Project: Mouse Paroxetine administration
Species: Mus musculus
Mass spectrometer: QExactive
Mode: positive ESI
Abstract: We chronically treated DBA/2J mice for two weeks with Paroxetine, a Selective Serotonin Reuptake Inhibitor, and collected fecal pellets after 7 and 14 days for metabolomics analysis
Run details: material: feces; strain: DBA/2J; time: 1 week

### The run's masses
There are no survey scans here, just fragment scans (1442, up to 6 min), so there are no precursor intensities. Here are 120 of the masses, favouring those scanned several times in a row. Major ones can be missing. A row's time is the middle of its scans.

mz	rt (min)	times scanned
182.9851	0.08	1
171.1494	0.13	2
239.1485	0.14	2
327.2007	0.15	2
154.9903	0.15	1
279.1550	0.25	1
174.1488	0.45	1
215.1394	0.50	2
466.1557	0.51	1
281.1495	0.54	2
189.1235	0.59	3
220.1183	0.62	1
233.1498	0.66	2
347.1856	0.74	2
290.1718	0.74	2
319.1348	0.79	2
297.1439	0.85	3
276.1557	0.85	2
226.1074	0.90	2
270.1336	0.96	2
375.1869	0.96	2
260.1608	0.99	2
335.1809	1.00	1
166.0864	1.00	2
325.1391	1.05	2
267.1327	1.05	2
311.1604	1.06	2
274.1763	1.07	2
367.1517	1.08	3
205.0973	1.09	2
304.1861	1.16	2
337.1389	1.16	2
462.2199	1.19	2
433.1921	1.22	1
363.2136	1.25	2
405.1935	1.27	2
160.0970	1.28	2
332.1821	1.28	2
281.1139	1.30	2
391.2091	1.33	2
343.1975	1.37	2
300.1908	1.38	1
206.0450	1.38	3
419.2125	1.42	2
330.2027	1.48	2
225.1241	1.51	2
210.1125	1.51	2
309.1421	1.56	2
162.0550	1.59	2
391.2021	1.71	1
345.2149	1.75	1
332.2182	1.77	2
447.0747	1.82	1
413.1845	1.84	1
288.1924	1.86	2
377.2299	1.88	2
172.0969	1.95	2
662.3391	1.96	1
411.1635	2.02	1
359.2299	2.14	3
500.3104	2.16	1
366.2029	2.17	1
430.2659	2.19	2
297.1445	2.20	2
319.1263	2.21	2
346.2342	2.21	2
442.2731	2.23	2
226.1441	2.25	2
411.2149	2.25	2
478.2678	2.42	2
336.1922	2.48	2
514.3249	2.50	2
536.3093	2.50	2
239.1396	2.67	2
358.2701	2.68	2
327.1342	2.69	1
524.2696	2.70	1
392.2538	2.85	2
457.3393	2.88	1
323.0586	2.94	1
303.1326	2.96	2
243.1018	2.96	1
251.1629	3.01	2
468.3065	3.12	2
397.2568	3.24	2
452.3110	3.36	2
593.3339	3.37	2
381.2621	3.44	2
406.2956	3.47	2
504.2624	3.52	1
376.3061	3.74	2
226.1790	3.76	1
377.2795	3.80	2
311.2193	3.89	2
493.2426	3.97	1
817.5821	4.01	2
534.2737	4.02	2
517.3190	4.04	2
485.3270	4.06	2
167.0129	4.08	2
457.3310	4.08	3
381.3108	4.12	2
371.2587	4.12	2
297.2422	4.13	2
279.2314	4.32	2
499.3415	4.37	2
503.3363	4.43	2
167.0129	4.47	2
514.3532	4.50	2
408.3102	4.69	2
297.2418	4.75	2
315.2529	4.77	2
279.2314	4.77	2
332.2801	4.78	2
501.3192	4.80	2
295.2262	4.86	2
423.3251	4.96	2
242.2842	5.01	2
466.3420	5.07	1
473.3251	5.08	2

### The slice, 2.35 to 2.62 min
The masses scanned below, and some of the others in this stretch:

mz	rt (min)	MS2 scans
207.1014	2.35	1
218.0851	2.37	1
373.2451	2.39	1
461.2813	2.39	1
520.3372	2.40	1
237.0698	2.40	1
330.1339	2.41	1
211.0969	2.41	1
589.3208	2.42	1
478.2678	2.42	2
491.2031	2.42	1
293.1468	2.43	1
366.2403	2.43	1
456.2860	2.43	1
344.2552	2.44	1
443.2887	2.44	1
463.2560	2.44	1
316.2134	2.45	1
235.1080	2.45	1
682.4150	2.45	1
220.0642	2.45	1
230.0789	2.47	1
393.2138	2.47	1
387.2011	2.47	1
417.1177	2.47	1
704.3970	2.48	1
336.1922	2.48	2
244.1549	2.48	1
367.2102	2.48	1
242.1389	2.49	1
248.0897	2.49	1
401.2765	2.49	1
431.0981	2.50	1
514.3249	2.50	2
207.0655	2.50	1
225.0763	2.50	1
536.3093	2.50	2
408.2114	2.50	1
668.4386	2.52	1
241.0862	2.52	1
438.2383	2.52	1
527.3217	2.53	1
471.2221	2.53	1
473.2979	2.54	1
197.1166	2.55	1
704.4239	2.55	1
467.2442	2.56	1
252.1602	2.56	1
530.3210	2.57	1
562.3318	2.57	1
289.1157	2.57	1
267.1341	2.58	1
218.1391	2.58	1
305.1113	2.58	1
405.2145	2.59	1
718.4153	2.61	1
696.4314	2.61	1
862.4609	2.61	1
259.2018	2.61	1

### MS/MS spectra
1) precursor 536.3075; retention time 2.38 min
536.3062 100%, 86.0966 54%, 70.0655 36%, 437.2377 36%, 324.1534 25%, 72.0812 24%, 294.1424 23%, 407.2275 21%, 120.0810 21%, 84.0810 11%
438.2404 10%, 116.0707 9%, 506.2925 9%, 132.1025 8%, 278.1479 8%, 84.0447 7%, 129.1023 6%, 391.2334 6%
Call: Small ions: 120.0810 C8H10N+, 86.0966 C5H12N+, 84.0810 C5H10N+, 72.0812 C4H10N+, 70.0655 C4H8N+. Possible markers: 120.0810 (phenylalanine immonium), 86.0966 (leucine or isoleucine immonium), 84.0810 (lysine or pipecolate immonium). No formula scored well. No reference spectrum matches.

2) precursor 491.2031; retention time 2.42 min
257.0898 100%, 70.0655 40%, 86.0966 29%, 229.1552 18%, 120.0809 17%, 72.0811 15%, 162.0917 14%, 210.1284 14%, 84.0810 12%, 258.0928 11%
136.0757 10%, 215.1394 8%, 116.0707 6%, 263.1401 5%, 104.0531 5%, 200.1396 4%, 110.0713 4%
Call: Small ions: 120.0809 C8H10N+, 86.0966 C5H12N+, 84.0810 C5H10N+, 72.0811 C4H10N+, 70.0655 C4H8N+. Possible markers: 120.0809 (phenylalanine immonium), 86.0966 (leucine or isoleucine immonium), 70.0655 (proline immonium). Candidate ion formulas, none certain: C24H31N2O9+ 0.21. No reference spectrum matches.

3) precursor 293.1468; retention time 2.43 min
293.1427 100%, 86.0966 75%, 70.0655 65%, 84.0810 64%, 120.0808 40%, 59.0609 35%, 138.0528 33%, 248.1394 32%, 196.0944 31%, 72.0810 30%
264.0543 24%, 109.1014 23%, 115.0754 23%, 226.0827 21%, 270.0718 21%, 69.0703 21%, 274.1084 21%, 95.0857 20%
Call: Small ions: 120.0808 C8H10N+, 86.0966 C5H12N+, 84.0810 C5H10N+, 70.0655 C4H8N+, 59.0609 C2H7N2+. Possible markers: 120.0808 (phenylalanine immonium), 86.0966 (leucine or isoleucine immonium), 84.0810 (lysine or pipecolate immonium). No formula scored well. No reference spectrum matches.

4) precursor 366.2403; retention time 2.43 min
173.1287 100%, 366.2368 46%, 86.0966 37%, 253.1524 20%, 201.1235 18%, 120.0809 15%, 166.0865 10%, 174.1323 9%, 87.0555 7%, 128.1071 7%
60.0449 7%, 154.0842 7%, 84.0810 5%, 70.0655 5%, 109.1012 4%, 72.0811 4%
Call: Small ions: 120.0809 C8H10N+, 87.0555 C3H7N2O+, 86.0966 C5H12N+, 84.0810 C5H10N+, 60.0449 C2H6NO+. Possible markers: 120.0809 (phenylalanine immonium), 86.0966 (leucine or isoleucine immonium). No formula scored well. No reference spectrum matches.

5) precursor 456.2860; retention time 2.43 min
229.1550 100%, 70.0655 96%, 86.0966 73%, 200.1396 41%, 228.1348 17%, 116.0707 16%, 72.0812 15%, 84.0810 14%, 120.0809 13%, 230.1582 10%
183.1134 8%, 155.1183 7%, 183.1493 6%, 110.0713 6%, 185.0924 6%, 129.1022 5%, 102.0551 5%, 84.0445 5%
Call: Small ions: 116.0707 C5H10NO2+, 86.0966 C5H12N+, 84.0810 C5H10N+, 72.0812 C4H10N+, 70.0655 C4H8N+. Possible markers: 86.0966 (leucine or isoleucine immonium), 70.0655 (proline immonium). Candidate ion formulas, none certain: C26H38N3O4+ 0.26. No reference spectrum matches.

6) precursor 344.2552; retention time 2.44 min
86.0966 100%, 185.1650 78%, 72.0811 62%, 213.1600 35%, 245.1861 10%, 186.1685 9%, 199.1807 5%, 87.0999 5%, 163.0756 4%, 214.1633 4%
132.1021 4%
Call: C17H34N3O4+; most likely C17H33N3O4 as [M+H]+. No structure assigned. Estimated probability 0.99. Likely class: Polypeptides.
Chance of each structure for C17H33N3O4 [M+H]+: 6% Val-Ile-Ile, CCC(C)C(NC(=O)C(NC(=O)C(N)C(C)C)C(C)CC)C(=O)O | 4% Val-Ile-Leu, CCC(C)C(NC(=O)C(N)C(C)C)C(=O)NC(CC(C)C)C(=O)O | 3% Val-Leu-Ile, CCC(C)C(NC(=O)C(CC(C)C)NC(=O)C(N)C(C)C)C(=O)O | 87% something else

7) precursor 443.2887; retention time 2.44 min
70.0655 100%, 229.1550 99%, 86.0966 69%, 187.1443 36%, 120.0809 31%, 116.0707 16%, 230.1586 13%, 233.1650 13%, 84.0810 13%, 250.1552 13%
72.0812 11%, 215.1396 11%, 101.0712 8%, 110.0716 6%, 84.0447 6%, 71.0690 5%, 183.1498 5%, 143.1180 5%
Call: C21H39N4O6+; most likely C21H38N4O6 as [M+H]+. No structure assigned. Estimated probability 0.99.

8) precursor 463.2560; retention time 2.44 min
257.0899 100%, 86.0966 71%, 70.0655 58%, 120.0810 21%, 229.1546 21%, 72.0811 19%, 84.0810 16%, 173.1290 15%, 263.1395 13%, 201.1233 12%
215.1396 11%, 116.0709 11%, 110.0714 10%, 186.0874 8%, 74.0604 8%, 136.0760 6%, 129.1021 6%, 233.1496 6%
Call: C23H35N4O6+; most likely C23H34N4O6 as [M+H]+. No structure assigned. Estimated probability 0.76.

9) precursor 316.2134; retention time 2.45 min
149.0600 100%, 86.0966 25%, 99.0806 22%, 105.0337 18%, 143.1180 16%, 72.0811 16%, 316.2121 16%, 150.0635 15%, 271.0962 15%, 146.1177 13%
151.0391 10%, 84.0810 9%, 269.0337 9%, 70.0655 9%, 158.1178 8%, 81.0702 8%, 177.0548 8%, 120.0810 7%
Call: Small ions: 86.0966 C5H12N+, 84.0810 C5H10N+, 81.0702 C6H9+, 72.0811 C4H10N+, 70.0655 C4H8N+. Possible markers: 86.0966 (leucine or isoleucine immonium). No formula scored well. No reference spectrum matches.

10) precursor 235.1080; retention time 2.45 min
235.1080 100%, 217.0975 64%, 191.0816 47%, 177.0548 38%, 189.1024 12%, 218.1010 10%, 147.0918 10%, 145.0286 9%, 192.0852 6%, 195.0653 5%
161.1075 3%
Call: Precursor loses H2O to 217.0975, CH2O2 to 189.1024. Fragment formulas: 217.0975 C12H13N2O2+, 191.0816 C10H11N2O2+, 189.1024 C11H13N2O+, 177.0548 C10H9O3+. Tentatively 4-(2-hydroxyethyl)-6,7-dimethyl-1H-quinoxaline-2,3-dione, Cc1cc2[nH]c(=O)c(=O)n(CCO)c2cc1C (C12H14N2O3, [M+H]+). Estimated probability 0.60.
Chance of each structure for C12H14N2O3 [M+H]+: 60% 4-(2-hydroxyethyl)-6,7-dimethyl-1H-quinoxaline-2,3-dione, Cc1cc2[nH]c(=O)c(=O)n(CCO)c2cc1C | 6% 6-methyl-4-morpholin-4-yl-1H-furo[3,4-c]pyridin-3-one, Cc1cc2c(c(N3CCOCC3)n1)C(=O)OC2 | 34% something else

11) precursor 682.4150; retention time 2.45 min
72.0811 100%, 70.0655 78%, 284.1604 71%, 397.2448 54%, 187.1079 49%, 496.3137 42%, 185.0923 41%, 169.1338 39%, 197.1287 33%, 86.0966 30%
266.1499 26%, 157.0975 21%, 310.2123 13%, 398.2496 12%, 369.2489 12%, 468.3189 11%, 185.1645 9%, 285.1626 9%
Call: C32H56N7O9+; most likely C32H55N7O9 as [M+H]+. No structure assigned. Estimated probability 0.98. Likely class: Polypeptides.

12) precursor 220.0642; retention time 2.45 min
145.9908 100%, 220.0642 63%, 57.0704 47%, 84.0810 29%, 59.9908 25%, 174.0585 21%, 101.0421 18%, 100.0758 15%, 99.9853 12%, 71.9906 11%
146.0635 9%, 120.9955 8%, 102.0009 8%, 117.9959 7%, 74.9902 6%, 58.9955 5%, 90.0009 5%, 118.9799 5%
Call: C8H14NO4S+; most likely C8H13NO4S as [M+H]+. No structure assigned. Estimated probability 0.98.

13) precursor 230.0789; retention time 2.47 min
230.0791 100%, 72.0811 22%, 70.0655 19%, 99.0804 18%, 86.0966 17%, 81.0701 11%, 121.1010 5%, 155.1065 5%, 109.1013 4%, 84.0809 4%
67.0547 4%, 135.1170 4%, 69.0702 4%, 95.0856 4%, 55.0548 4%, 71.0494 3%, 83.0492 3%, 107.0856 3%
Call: Fragment formulas: 121.1010 C9H13+, 109.1013 C8H13+, 99.0804 C6H11O+, 81.0701 C6H9+, 72.0811 C4H10N+, 70.0655 C4H8N+. Best ion formula, uncertain: C11H13NNaO3+. Estimated probability 0.82.

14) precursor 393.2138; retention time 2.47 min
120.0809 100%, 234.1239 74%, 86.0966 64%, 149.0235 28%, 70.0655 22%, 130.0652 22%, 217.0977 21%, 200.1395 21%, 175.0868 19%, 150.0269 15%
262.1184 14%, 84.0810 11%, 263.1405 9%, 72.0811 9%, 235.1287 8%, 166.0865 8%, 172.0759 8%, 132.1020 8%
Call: Tentatively Asn-Phe-Leu, CC(C)CC(NC(=O)C(Cc1ccccc1)NC(=O)C(N)CC(N)=O)C(=O)O or a related isomer (C19H28N4O5, [M+H]+). Estimated probability 0.52. Likely class: Polypeptides.
Chance of each structure for C19H28N4O5 [M+H]+: 32% Asn-Phe-Leu, CC(C)CC(NC(=O)C(Cc1ccccc1)NC(=O)C(N)CC(N)=O)C(=O)O | 9% Asn-Phe-Ile, CCC(C)C(NC(=O)C(Cc1ccccc1)NC(=O)C(N)CC(N)=O)C(=O)O | 59% something else

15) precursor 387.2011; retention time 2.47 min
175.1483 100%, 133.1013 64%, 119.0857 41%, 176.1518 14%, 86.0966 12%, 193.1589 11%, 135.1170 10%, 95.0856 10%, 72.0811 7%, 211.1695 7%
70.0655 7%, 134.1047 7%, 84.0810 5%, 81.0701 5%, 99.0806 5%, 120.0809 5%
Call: Small ions: 135.1170 C10H15+, 133.1013 C10H13+, 119.0857 C9H11+, 95.0856 C7H11+, 86.0966 C5H12N+. No formula scored well. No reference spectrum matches.

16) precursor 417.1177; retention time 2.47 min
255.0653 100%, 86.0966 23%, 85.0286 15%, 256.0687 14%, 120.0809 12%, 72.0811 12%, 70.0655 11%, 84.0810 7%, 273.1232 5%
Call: Precursor loses C6H10O5 to 255.0653. Small ions: 120.0809 C8H10N+, 86.0966 C5H12N+, 85.0286 C4H5O2+, 72.0811 C4H10N+, 70.0655 C4H8N+. Possible markers: 86.0966 (leucine or isoleucine immonium). No formula scored well. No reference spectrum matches.

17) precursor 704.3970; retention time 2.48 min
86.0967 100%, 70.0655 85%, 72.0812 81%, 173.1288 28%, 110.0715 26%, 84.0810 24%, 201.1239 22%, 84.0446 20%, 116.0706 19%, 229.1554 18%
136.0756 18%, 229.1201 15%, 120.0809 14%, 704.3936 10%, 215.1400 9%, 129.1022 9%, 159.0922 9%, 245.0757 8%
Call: Comes out with scan 11, and together they fit one molecule, C32H55N7O9, as [M+H]+ there and [M+Na]+ here. So this ion is probably C32H55N7NaO9+.

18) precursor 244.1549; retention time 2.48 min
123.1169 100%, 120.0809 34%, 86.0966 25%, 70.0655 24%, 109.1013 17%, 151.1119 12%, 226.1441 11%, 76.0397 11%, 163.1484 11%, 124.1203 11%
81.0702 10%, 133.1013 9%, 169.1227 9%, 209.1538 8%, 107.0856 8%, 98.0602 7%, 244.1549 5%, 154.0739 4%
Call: Ion formula C12H22NO4+; adduct and structure open. Estimated probability 0.99. Likely class: Carboxylic acids and derivatives.

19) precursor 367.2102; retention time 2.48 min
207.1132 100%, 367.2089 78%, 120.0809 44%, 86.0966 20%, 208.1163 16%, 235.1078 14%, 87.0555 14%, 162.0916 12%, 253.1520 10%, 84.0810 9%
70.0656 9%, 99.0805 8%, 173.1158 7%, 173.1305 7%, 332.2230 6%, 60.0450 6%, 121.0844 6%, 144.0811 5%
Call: Small ions: 120.0809 C8H10N+, 87.0555 C3H7N2O+, 86.0966 C5H12N+, 84.0810 C5H10N+, 70.0656 C4H8N+. Possible markers: 120.0809 (phenylalanine immonium), 86.0966 (leucine or isoleucine immonium). No formula scored well. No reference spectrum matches.

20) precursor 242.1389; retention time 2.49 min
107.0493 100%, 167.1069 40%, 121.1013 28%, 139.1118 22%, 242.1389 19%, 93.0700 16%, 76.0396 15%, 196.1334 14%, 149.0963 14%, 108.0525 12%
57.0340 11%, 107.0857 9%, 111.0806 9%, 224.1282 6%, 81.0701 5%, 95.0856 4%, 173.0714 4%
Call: Ion formula C12H20NO4+; adduct and structure open. Estimated probability 1.00. Likely class: Carboxylic acids and derivatives.

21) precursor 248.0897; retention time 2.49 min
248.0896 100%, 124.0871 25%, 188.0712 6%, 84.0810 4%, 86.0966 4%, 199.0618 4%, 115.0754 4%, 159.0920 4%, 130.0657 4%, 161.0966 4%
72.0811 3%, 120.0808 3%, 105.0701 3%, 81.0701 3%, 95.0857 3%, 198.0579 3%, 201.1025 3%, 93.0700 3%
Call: Best ion formula, uncertain: C11H15NNaO4+. Another ion of the same compound would help confirm this. Estimated probability 0.80.

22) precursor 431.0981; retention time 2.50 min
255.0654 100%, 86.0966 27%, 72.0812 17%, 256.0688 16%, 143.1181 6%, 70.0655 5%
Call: Precursor loses C6H8O6 to 255.0654. Small ions: 86.0966 C5H12N+, 72.0812 C4H10N+. Possible markers: 86.0966 (leucine or isoleucine immonium). No formula scored well. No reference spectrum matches.

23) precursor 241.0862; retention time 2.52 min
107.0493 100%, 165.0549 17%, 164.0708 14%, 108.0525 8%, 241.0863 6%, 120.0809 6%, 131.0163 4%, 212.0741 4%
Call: C15H13O3+; most likely C15H12O3 as [M+H]+. No structure assigned. Estimated probability 0.91.
Chance of each structure: 13% Phenoxodiol, Oc1ccc(C2=Cc3ccc(O)cc3OC2)cc1 as [M+H]+ | 8% 6a,11a-dihydro-6H-[1]benzofuro[3,2-c]chromen-3-ol, Oc1ccc2c(c1)OCC1c3ccccc3OC21 as [M+H]+ | 4% 2-[(4-hydroxyphenyl)methyl]-1-benzofuran-6-ol, Oc1ccc(Cc2cc3ccc(O)cc3o2)cc1 as [M+H]+ | 3% tetrahydrodaidzein, Oc1ccc(C2COc3cc(O)ccc3C2O)cc1 as [M+H-H2O]+ | 72% something else

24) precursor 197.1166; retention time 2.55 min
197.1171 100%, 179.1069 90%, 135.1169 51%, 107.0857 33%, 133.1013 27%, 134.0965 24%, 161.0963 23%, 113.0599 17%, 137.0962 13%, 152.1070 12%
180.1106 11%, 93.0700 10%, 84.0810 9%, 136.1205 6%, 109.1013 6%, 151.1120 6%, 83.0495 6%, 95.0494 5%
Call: C11H16O3, [M+H]+: Loliolide or an isomer (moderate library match). CC1(C)CC(O)CC2(C)OC(=O)C=C12. Belongs to Organoheterocyclic compounds / Benzofurans.

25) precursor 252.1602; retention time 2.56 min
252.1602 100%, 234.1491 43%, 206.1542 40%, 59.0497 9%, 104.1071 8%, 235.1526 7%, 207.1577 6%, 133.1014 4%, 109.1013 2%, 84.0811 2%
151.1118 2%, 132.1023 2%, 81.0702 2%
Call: Fragments: 234.1491 C14H20NO2+, 206.1542 C13H20NO+, 59.0497 C3H7O+. Ion formula C14H22NO3+; adduct and structure open. Estimated probability 1.00.

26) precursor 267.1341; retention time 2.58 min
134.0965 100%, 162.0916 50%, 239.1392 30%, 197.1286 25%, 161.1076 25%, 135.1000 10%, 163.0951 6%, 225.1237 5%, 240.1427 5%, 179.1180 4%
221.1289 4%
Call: C13H19N2O4+; most likely C13H18N2O4 as [M+H]+. No structure assigned. Estimated probability 0.91. Likely class: Carboxylic acids and derivatives.
Chance of each structure for C13H18N2O4 [M+H]+: 19% CC(=O)NC(CCCCn1cccc1C=O)C(=O)O (in silico) | 81% something else

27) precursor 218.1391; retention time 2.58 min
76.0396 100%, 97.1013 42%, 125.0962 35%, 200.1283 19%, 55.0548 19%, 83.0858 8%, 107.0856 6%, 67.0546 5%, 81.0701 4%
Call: Ion formula C10H20NO4+; adduct and structure open. Estimated probability 1.00. Likely class: Carboxylic acids and derivatives.

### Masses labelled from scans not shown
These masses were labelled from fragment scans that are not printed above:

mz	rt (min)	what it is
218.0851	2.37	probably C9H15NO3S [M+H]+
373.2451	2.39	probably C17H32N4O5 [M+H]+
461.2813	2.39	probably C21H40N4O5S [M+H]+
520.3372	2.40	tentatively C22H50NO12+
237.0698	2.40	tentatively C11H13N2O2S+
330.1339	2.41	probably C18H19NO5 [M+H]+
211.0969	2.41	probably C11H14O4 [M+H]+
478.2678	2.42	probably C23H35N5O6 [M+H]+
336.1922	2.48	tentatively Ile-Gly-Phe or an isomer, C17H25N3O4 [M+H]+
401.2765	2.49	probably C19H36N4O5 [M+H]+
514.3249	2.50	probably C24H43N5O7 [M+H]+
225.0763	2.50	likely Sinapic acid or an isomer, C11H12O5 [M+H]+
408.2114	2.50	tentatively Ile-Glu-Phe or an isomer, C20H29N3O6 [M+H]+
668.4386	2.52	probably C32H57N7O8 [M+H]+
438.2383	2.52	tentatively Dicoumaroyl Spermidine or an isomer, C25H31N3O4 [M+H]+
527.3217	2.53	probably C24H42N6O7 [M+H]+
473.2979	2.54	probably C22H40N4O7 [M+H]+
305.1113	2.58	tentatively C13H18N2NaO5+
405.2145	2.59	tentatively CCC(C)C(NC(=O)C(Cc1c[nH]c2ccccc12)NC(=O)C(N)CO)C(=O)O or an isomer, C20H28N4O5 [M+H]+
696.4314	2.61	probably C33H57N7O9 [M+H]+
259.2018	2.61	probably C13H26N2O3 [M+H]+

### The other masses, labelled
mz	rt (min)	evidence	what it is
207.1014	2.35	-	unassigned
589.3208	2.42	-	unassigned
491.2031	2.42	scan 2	unassigned
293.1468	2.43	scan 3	unassigned
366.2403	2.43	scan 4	unassigned
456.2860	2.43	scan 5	unassigned
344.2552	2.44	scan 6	probably C17H33N3O4 [M+H]+
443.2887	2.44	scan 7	probably C21H38N4O6 [M+H]+
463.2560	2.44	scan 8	probably C23H34N4O6 [M+H]+
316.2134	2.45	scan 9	unassigned
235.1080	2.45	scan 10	tentatively 4-(2-hydroxyethyl)-6,7-dimethyl-1H-quinoxaline-2,3-dione, C12H14N2O3 [M+H]+
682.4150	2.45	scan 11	probably C32H55N7O9 [M+H]+
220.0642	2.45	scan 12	probably C8H13NO4S [M+H]+
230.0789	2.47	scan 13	tentatively C11H13NNaO3+
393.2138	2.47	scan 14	tentatively Asn-Phe-Leu or an isomer, C19H28N4O5 [M+H]+
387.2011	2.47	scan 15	unassigned
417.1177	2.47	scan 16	unassigned
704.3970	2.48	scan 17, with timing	probably [M+Na]+ of the molecule that gives 682.4150 (C32H55N7O9)
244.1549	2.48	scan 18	C12H22NO4+
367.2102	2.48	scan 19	unassigned
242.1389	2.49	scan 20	C12H20NO4+
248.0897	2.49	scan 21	tentatively C11H15NNaO4+
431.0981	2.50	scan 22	unassigned
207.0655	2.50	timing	probably [M+H-H2O]+ of the molecule that gives 225.0763 (likely Sinapic acid or an isomer)
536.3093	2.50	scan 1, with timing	probably [M+Na]+ of the molecule that gives 514.3249 (C24H43N5O7)
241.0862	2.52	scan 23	probably C15H12O3 [M+H]+
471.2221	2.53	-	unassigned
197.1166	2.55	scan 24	tentatively Loliolide or an isomer, C11H16O3 [M+H]+
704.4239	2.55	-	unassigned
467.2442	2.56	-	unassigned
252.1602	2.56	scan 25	C14H22NO3+
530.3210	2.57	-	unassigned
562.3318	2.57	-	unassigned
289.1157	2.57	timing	probably [M+Na]+ of the molecule that gives 267.1341 (C13H18N2O4)
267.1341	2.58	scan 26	probably C13H18N2O4 [M+H]+
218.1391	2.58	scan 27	C10H20NO4+
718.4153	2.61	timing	probably [M+Na]+ of the molecule that gives 696.4314 (C33H57N7O9)
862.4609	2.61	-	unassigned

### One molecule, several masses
- At 2.45 min, 2 masses probably come from one molecule, C32H55N7O9: 682.4150 [M+H]+ and 704.3970 [M+Na]+.
- At 2.50 min, 2 masses probably come from one molecule, C24H43N5O7: 514.3249 [M+H]+ and 536.3093 [M+Na]+.
- At 2.50 min, 2 masses probably come from one molecule, likely Sinapic acid or an isomer (C11H12O5): 225.0763 [M+H]+ and 207.0655 [M+H-H2O]+.
- At 2.58 min, 2 masses probably come from one molecule, C13H18N2O4: 267.1341 [M+H]+ and 289.1157 [M+Na]+.
- At 2.61 min, 2 masses probably come from one molecule, C33H57N7O9: 696.4314 [M+H]+ and 718.4153 [M+Na]+.